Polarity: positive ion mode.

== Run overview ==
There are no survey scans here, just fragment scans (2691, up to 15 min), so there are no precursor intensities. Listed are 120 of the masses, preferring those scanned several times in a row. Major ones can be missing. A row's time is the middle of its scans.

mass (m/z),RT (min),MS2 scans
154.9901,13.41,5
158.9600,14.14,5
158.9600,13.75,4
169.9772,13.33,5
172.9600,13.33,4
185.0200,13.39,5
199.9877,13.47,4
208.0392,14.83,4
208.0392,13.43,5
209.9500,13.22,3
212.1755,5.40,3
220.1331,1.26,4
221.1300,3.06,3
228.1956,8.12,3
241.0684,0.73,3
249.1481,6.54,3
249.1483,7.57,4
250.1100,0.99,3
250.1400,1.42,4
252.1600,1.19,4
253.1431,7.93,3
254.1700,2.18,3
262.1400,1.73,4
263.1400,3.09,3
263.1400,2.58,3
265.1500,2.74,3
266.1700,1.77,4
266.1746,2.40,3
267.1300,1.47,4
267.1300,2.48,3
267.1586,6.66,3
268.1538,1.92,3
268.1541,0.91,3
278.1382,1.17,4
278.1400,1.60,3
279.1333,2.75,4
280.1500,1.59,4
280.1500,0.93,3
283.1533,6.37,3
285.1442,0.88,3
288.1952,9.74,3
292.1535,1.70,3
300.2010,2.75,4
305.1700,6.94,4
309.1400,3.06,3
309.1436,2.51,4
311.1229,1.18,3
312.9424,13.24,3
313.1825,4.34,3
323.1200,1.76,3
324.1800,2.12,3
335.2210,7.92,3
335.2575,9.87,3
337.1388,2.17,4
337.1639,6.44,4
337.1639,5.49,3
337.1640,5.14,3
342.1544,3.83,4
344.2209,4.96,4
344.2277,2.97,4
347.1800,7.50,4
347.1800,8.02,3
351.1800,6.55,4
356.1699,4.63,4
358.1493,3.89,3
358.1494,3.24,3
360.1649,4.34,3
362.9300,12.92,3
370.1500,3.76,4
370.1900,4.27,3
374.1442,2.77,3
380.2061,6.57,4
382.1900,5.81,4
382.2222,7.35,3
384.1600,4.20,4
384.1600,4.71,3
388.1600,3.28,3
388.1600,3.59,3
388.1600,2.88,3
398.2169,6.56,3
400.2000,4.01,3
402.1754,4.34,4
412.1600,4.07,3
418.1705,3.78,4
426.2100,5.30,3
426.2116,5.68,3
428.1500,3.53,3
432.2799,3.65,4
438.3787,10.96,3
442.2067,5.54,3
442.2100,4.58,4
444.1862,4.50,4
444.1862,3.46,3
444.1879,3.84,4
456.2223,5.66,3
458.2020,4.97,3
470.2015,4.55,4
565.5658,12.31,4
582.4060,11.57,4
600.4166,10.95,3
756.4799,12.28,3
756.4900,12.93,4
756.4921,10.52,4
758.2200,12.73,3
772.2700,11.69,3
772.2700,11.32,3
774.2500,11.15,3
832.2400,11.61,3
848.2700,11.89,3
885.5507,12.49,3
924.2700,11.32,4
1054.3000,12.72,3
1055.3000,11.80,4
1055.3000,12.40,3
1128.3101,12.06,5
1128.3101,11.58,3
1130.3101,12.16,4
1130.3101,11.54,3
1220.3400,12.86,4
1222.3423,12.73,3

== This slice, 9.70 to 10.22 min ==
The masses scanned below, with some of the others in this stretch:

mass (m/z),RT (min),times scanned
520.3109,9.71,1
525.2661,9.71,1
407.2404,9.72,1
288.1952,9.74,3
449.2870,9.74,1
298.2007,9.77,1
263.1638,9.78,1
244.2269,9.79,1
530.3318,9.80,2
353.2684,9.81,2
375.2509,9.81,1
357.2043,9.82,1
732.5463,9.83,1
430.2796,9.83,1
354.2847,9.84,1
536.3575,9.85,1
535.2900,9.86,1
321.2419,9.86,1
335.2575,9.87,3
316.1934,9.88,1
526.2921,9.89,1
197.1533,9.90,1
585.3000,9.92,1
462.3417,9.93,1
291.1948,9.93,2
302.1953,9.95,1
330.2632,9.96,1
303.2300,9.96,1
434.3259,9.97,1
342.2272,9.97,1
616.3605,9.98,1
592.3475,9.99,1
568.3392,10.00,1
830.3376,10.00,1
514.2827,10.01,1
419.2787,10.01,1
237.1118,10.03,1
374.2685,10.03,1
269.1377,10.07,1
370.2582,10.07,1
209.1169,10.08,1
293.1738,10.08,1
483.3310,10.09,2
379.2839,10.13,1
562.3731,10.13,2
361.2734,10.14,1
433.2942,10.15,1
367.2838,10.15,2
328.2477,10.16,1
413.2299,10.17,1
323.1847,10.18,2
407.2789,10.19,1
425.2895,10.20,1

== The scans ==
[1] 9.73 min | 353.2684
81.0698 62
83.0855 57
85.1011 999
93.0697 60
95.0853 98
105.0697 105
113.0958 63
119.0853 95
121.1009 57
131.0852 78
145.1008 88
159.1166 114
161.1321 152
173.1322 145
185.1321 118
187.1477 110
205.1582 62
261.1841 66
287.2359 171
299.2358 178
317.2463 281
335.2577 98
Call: C21H37O4+; most likely C21H36O4 as [M+H]+. No structure assigned.
Peaks: 335.2577 = C21H35O3+ (H2O lost) | 317.2463 = C21H33O2+ (2 H2O lost) | 299.2358 = C21H31O+ (3 H2O lost) | 287.2359 = C20H31O+ | 205.1582 = C14H21O+ | 187.1477 = C14H19+ | 185.1321 = C14H17+ | 173.1322 = C13H17+ | 161.1321 = C12H17+ | 159.1166 = C12H15+ | 131.0852 = C10H11+ | 119.0853 = C9H11+ | 113.0958 = C7H13O+ | 105.0697 = C8H9+ | 95.0853 = C7H11+ | 93.0697 = C7H9+ | 85.1011 = C6H13+ | 83.0855 = C6H11+ | 81.0698 = C6H9+

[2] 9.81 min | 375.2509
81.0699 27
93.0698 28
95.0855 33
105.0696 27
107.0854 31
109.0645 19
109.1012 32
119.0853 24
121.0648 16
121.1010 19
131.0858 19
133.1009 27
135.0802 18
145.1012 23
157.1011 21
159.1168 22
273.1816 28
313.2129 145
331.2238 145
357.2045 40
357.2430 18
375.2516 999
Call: Elutes with scan 1, and the two masses fit one molecule, C21H36O4, as [M+H]+ there and [M+Na]+ here. The ion is then C21H36NaO4+.
Peaks: 375.2516 = precursor | 331.2238 = C19H32NaO3+ (C2H4O lost) | 313.2129 = C19H30NaO2+ (C2H6O2 lost) | 273.1816 = C16H26NaO2+ | 159.1168 = C12H15+ | 157.1011 = C12H13+ | 135.0802 = C9H11O+ | 131.0858 = C10H11+ | 121.0648 = C8H9O+ | 119.0853 = C9H11+ | 109.1012 = C8H13+ | 109.0645 = C7H9O+ | 107.0854 = C8H11+ | 105.0696 = C8H9+ | 95.0855 = C7H11+ | 93.0698 = C7H9+ | 81.0699 = C6H9+

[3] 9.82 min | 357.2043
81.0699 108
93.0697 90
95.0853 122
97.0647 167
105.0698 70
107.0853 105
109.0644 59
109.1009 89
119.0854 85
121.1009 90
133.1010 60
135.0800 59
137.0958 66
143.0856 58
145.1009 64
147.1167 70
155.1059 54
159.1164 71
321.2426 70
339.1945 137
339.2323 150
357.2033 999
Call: Tentative composition C20H30NaO4+.
Peaks: 357.2033 = precursor | 159.1164 = C12H15+ | 155.1059 = C9H15O2+ | 147.1167 = C11H15+ | 143.0856 = C11H11+ | 137.0958 = C9H13O+ | 135.0800 = C9H11O+ | 119.0854 = C9H11+ | 109.1009 = C8H13+ | 109.0644 = C7H9O+ | 107.0853 = C8H11+ | 105.0698 = C8H9+ | 97.0647 = C6H9O+ | 95.0853 = C7H11+ | 93.0697 = C7H9+ | 81.0699 = C6H9+

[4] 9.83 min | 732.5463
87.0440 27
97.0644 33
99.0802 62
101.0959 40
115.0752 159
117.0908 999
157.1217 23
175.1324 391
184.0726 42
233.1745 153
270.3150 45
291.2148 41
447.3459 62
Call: [M+NH4]+ of C36H74O13, probably PPG (12), CC(O)COC(C)COC(C)COC(C)COC(C)COC(C)COC(C)COC(C)COC(C)COC(C)COC(C)COC(C)CO.
Ranked candidates for C36H74O13 [M+NH4]+: PPG (12), CC(O)COC(C)COC(C)COC(C)COC(C)COC(C)COC(C)COC(C)COC(C)COC(C)COC(C)COC(C)CO, p=89% | not listed, p=11%
Peaks: 270.3150 = C18H40N+ | 233.1745 = C12H25O4+ | 175.1324 = C9H19O3+ | 117.0908 = C6H13O2+ | 115.0752 = C6H11O2+ | 101.0959 = C6H13O+ | 99.0802 = C6H11O+

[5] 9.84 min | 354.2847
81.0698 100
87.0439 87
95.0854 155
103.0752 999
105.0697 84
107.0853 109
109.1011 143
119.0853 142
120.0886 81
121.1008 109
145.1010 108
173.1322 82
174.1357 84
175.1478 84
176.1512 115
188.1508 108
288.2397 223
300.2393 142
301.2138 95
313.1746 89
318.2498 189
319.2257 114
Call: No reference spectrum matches. No confident formula. Low-mass fragments fit 119.0853 C9H11+, 109.1011 C8H13+, 107.0853 C8H11+, 105.0697 C8H9+, 103.0752 C5H11O2+, 95.0854 C7H11+, 87.0439 C4H7O2+, 81.0698 C6H9+.

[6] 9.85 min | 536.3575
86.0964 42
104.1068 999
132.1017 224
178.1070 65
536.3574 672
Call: The ion is C30H50NO7+. A better scan would help confirm this.
Peaks: 536.3574 = precursor | 178.1070 = C7H16NO4+ | 132.1017 = C6H14NO2+ | 104.1068 = C5H14NO+ | 86.0964 = C5H12N+

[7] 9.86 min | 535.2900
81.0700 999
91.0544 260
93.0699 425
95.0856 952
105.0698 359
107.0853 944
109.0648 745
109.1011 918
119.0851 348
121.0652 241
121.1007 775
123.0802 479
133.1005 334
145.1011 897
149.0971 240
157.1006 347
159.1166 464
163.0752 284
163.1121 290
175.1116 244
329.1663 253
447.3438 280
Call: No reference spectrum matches. Ranked ion formulas (unconfirmed): C29H43O9+, score 0.83. If C29H43O9+: fragments: 175.1116 C12H15O+, 163.1121 C11H15O+, 163.0752 C10H11O2+, 159.1166 C12H15+, 157.1006 C12H13+, 123.0802 C8H11O+, 121.0652 C8H9O+, 119.0851 C9H11+, 109.1011 C8H13+, 109.0648 C7H9O+, 107.0853 C8H11+, 105.0698 C8H9+, 95.0856 C7H11+, 93.0699 C7H9+, 91.0544 C7H7+, 81.0700 C6H9+.

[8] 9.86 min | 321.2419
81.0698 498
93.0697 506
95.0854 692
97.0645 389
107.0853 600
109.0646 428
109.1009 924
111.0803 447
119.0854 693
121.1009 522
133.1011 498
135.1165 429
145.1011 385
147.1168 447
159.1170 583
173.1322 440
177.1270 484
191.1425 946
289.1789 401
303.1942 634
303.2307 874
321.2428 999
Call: The ion is C20H33O3+.
Peaks: 321.2428 = precursor | 303.2307 = C20H31O2+ (H2O lost) | 191.1425 = C13H19O+ | 177.1270 = C12H17O+ | 173.1322 = C13H17+ | 159.1170 = C12H15+ | 147.1168 = C11H15+ | 135.1165 = C10H15+ | 119.0854 = C9H11+ | 111.0803 = C7H11O+ | 109.1009 = C8H13+ | 109.0646 = C7H9O+ | 107.0853 = C8H11+ | 97.0645 = C6H9O+ | 95.0854 = C7H11+ | 93.0697 = C7H9+ | 81.0698 = C6H9+

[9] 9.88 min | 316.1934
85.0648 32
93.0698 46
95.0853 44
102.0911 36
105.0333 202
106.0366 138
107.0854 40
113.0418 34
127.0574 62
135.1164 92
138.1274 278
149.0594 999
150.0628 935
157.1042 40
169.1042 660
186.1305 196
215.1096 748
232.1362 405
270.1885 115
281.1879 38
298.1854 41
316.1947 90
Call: C16H30NO3S+; most likely C16H29NO3S as [M+H]+. No structure assigned. A better scan would help confirm this.
Peaks: 316.1947 = precursor | 270.1885 = C15H28NOS+ (CH2O2 lost) | 232.1362 = C11H22NO2S+ (C5H8O lost) | 215.1096 = C11H19O2S+ | 186.1305 = C10H20NS+ | 169.1042 = C10H17S+ | 157.1042 = C9H17S+ | 149.0594 = C9H9O2+ | 138.1274 = C9H16N+ | 135.1164 = C10H15+ | 127.0574 = C7H11S+ | 105.0333 = C7H5O+ | 95.0853 = C7H11+ | 93.0698 = C7H9+

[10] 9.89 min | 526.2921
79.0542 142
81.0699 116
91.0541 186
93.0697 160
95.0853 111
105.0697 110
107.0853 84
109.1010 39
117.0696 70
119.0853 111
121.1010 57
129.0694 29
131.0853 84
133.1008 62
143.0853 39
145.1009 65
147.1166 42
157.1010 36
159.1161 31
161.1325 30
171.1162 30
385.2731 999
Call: Fragments are those of a lysophosphatidylethanolamine. Mass fits LPE 22:6, C27H44NO7P, as [M+H]+. The chain is known only by its carbons and double bonds.
Peaks: 385.2731 = C25H37O3+ | 147.1166 = C11H15+ | 131.0853 = C10H11+ | 119.0853 = C9H11+ | 117.0696 = C9H9+ | 107.0853 = C8H11+ | 105.0697 = C8H9+ | 95.0853 = C7H11+ | 93.0697 = C7H9+ | 91.0541 = C7H7+ | 81.0699 = C6H9+ | 79.0542 = C6H7+

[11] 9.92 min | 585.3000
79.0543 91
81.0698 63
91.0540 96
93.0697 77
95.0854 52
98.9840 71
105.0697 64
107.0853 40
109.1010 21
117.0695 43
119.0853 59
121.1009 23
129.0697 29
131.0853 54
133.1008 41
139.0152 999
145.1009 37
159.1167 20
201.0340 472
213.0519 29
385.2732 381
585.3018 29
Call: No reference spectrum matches. No confident formula. Low-mass fragments fit 131.0853 C10H11+, 119.0853 C9H11+, 105.0697 C8H9+, 95.0854 C7H11+, 93.0697 C7H9+, 91.0540 C7H7+, 81.0698 C6H9+, 79.0543 C6H7+.

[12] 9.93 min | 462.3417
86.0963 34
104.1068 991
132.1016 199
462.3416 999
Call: [M+H]+ of C24H47NO7; a weak lead is LDGCC 14:0, CCCCCCCCCCCCCC(=O)OCC(O)COC(OCC[N+](C)(C)C)C(=O)[O-] or something close to it.
Peaks: 462.3416 = precursor | 132.1016 = C6H14NO2+ | 104.1068 = C5H14NO+

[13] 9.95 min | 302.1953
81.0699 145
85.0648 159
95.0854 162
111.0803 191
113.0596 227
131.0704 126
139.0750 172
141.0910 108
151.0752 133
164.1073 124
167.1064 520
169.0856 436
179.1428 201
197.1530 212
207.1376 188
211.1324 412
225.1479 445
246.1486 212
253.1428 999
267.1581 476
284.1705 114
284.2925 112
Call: C15H28NO5+; most likely C15H24O5 as [M+NH4]+. No structure assigned.
Peaks: 267.1581 = C15H23O4+ (H2O + NH3 lost) | 253.1428 = C14H21O4+ | 225.1479 = C13H21O3+ (C2H7NO2 lost) | 211.1324 = C12H19O3+ (C3H9NO2 lost) | 207.1376 = C13H19O2+ | 197.1530 = C12H21O2+ | 179.1428 = C12H19O+ | 169.0856 = C9H13O3+ | 167.1064 = C10H15O2+ | 164.1073 = C10H14NO+ | 151.0752 = C9H11O2+ | 141.0910 = C8H13O2+ | 139.0750 = C8H11O2+ | 131.0704 = C6H11O3+ | 113.0596 = C6H9O2+ | 111.0803 = C7H11O+ | 95.0854 = C7H11+ | 85.0648 = C5H9O+ | 81.0699 = C6H9+

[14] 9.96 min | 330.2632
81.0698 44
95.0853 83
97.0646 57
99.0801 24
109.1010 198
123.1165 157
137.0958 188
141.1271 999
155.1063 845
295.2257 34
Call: The ion is C18H36NO4+.
Peaks: 155.1063 = C9H15O2+ | 141.1271 = C9H17O+ | 137.0958 = C9H13O+ | 123.1165 = C9H15+ | 109.1010 = C8H13+ | 97.0646 = C6H9O+ | 95.0853 = C7H11+ | 81.0698 = C6H9+

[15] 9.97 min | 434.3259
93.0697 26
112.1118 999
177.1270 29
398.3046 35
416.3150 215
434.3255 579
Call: The ion is C26H44NO4+. Likely class: Steroids and steroid derivatives.
Peaks: 434.3255 = precursor | 416.3150 = C26H42NO3+ (H2O lost) | 112.1118 = C7H14N+

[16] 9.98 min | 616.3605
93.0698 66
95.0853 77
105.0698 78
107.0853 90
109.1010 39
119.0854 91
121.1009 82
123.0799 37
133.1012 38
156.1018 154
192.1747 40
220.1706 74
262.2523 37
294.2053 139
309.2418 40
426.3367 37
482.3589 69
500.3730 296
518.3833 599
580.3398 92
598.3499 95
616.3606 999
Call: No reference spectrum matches. Ranked ion formulas (unconfirmed): C33H55KNO7+, score 0.08. Losses from the precursor: H2O to 598.3499, 2 H2O to 580.3398, H3PO4 to 518.3833. Low-mass fragments fit 156.1018 C8H14NO2+, 123.0799 C8H11O+, 119.0854 C9H11+, 109.1010 C8H13+, 107.0853 C8H11+, 105.0698 C8H9+, 95.0853 C7H11+, 93.0698 C7H9+.

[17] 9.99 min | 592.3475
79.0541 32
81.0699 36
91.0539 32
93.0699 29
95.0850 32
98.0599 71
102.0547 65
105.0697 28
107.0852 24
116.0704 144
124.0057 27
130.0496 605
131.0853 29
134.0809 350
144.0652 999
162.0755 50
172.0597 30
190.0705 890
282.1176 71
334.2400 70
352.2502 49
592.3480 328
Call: Tentative composition C32H50NO9+. A better scan would help confirm this.
Peaks: 592.3480 = precursor | 282.1176 = C10H20NO8+ | 190.0705 = C7H12NO5+ | 162.0755 = C6H12NO4+ | 144.0652 = C6H10NO3+ | 134.0809 = C5H12NO3+ | 130.0496 = C5H8NO3+ | 116.0704 = C5H10NO2+ | 102.0547 = C4H8NO2+ | 98.0599 = C5H8NO+

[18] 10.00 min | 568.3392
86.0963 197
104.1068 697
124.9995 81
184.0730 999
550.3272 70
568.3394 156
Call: Lipid: LPC 22:6 (C30H50NO7P, [M+H]+).
Peaks: 568.3394 = precursor | 550.3272 = C30H49NO6P+ (H2O lost) | 184.0730 = C5H15NO4P+ | 124.9995 = C2H6O4P+ | 104.1068 = C5H14NO+ | 86.0963 = C5H12N+

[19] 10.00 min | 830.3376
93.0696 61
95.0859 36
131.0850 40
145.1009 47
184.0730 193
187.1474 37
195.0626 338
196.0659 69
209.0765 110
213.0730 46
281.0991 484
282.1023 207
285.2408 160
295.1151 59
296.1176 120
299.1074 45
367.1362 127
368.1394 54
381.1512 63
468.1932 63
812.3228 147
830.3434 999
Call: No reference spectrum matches. No confident formula. Low-mass fragments fit 131.0850 C10H11+, 93.0696 C7H9+.

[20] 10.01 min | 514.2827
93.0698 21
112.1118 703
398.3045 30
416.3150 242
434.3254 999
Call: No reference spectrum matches. Ranked ion formulas (unconfirmed): C26H44NO7S+, score 0.88. If C26H44NO7S+: assigned ions: 434.3254 C26H44NO4+, 416.3150 C26H42NO3+, 112.1118 C7H14N+. Losses from the precursor: SO3 to 434.3254.

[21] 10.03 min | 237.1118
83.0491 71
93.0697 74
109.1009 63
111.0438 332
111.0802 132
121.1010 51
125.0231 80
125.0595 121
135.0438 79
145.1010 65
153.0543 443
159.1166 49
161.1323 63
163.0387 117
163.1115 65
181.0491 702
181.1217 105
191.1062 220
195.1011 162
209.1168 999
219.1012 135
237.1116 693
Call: The ion is C13H17O4+.
Peaks: 237.1116 = precursor | 219.1012 = C13H15O3+ (H2O lost) | 209.1168 = C12H17O3+ (CO lost) | 195.1011 = C11H15O3+ (C2H2O lost) | 191.1062 = C12H15O2+ (CH2O2 lost) | 181.1217 = C11H17O2+ (C2O2 lost) | 181.0491 = C9H9O4+ (C4H8 lost) | 163.1115 = C11H15O+ (C2H2O3 lost) | 163.0387 = C9H7O3+ (C4H10O lost) | 159.1166 = C12H15+ (CH2O4 lost) | 153.0543 = C8H9O3+ (C5H8O lost) | 135.0438 = C8H7O2+ | 125.0595 = C7H9O2+ | 125.0231 = C6H5O3+ | 111.0802 = C7H11O+ | 111.0438 = C6H7O2+ | 109.1009 = C8H13+ | 93.0697 = C7H9+ | 83.0491 = C5H7O+

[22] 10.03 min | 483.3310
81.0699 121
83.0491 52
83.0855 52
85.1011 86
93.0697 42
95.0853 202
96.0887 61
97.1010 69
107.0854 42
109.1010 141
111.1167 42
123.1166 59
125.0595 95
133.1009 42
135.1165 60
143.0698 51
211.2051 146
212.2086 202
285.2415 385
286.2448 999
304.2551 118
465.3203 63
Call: The ion is C27H47O7+. A better scan would help confirm this. Much of the strong signal is not assigned to this ion.

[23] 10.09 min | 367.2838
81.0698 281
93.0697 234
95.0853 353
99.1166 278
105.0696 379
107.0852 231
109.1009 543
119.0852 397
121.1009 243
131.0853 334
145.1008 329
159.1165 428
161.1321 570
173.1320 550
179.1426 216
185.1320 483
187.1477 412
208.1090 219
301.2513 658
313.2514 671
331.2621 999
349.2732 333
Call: The ion is C22H39O4+.
Peaks: 349.2732 = C22H37O3+ (H2O lost) | 331.2621 = C22H35O2+ (2 H2O lost) | 313.2514 = C22H33O+ (3 H2O lost) | 301.2513 = C21H33O+ | 208.1090 = C12H16O3+• | 187.1477 = C14H19+ | 185.1320 = C14H17+ | 179.1426 = C12H19O+ | 173.1320 = C13H17+ | 161.1321 = C12H17+ | 159.1165 = C12H15+ | 131.0853 = C10H11+ | 119.0852 = C9H11+ | 109.1009 = C8H13+ | 107.0852 = C8H11+ | 105.0696 = C8H9+ | 99.1166 = C7H15+ | 95.0853 = C7H11+ | 93.0697 = C7H9+ | 81.0698 = C6H9+

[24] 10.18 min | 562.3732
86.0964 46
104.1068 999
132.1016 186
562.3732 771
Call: Tentative composition C32H52NO7+.
Peaks: 562.3732 = precursor | 132.1016 = C6H14NO2+ | 104.1068 = C5H14NO+ | 86.0964 = C5H12N+

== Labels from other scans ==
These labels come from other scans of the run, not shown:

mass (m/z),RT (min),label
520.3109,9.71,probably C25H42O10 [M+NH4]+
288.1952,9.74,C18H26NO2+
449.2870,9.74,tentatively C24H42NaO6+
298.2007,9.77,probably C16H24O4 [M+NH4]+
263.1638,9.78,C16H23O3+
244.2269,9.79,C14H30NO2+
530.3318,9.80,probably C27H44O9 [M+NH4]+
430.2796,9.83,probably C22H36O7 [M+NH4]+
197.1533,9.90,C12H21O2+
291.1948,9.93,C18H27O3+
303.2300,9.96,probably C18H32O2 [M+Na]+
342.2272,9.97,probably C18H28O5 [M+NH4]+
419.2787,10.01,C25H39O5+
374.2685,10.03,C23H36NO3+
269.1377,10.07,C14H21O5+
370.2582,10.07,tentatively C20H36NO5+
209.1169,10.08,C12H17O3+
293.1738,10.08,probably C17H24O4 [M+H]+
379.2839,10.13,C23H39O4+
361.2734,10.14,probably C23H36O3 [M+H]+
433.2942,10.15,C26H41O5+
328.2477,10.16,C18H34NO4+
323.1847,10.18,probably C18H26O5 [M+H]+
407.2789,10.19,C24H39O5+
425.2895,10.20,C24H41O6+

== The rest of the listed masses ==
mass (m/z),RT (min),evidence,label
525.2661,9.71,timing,probably [M+Na]+ of the molecule that gives 520.3109 (C25H42O10)
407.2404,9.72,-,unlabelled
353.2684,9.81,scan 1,probably C21H36O4 [M+H]+
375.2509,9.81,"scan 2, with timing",probably [M+Na]+ of the molecule that gives 353.2684 (C21H36O4)
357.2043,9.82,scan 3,tentatively C20H30NaO4+
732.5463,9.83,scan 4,"likely PPG (12), C36H74O13 [M+NH4]+, usually a lab contaminant"
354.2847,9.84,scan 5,unlabelled
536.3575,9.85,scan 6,probably C30H50NO7+
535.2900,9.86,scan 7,unlabelled
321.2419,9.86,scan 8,C20H33O3+
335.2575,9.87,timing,probably [M+H-H2O]+ of the molecule that gives 353.2684 (C21H36O4)
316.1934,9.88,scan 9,probably C16H29NO3S [M+H]+
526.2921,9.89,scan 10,"LPE 22:6, C27H44NO7P [M+H]+"
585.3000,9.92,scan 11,unlabelled
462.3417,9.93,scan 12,"tentatively LDGCC 14:0 or an isomer, C24H47NO7 [M+H]+"
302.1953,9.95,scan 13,probably C15H24O5 [M+NH4]+
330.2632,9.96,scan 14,C18H36NO4+
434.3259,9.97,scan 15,C26H44NO4+
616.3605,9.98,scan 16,unlabelled
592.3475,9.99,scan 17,tentatively C32H50NO9+
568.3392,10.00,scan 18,"LPC 22:6, C30H50NO7P [M+H]+"
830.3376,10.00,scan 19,unlabelled
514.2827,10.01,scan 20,unlabelled
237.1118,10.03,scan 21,C13H17O4+
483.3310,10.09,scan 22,probably C27H47O7+ (the spectrum may be mixed)
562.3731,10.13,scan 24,tentatively C32H52NO7+
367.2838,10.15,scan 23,C22H39O4+
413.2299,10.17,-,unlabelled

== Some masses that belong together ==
- At 9.71 min, 2 masses probably come from one molecule, C25H42O10: 520.3109 [M+NH4]+ and 525.2661 [M+Na]+.
- At 9.81 min, 3 masses probably come from one molecule, C21H36O4: 353.2684 [M+H]+, 375.2509 [M+Na]+ and 335.2575 [M+H-H2O]+.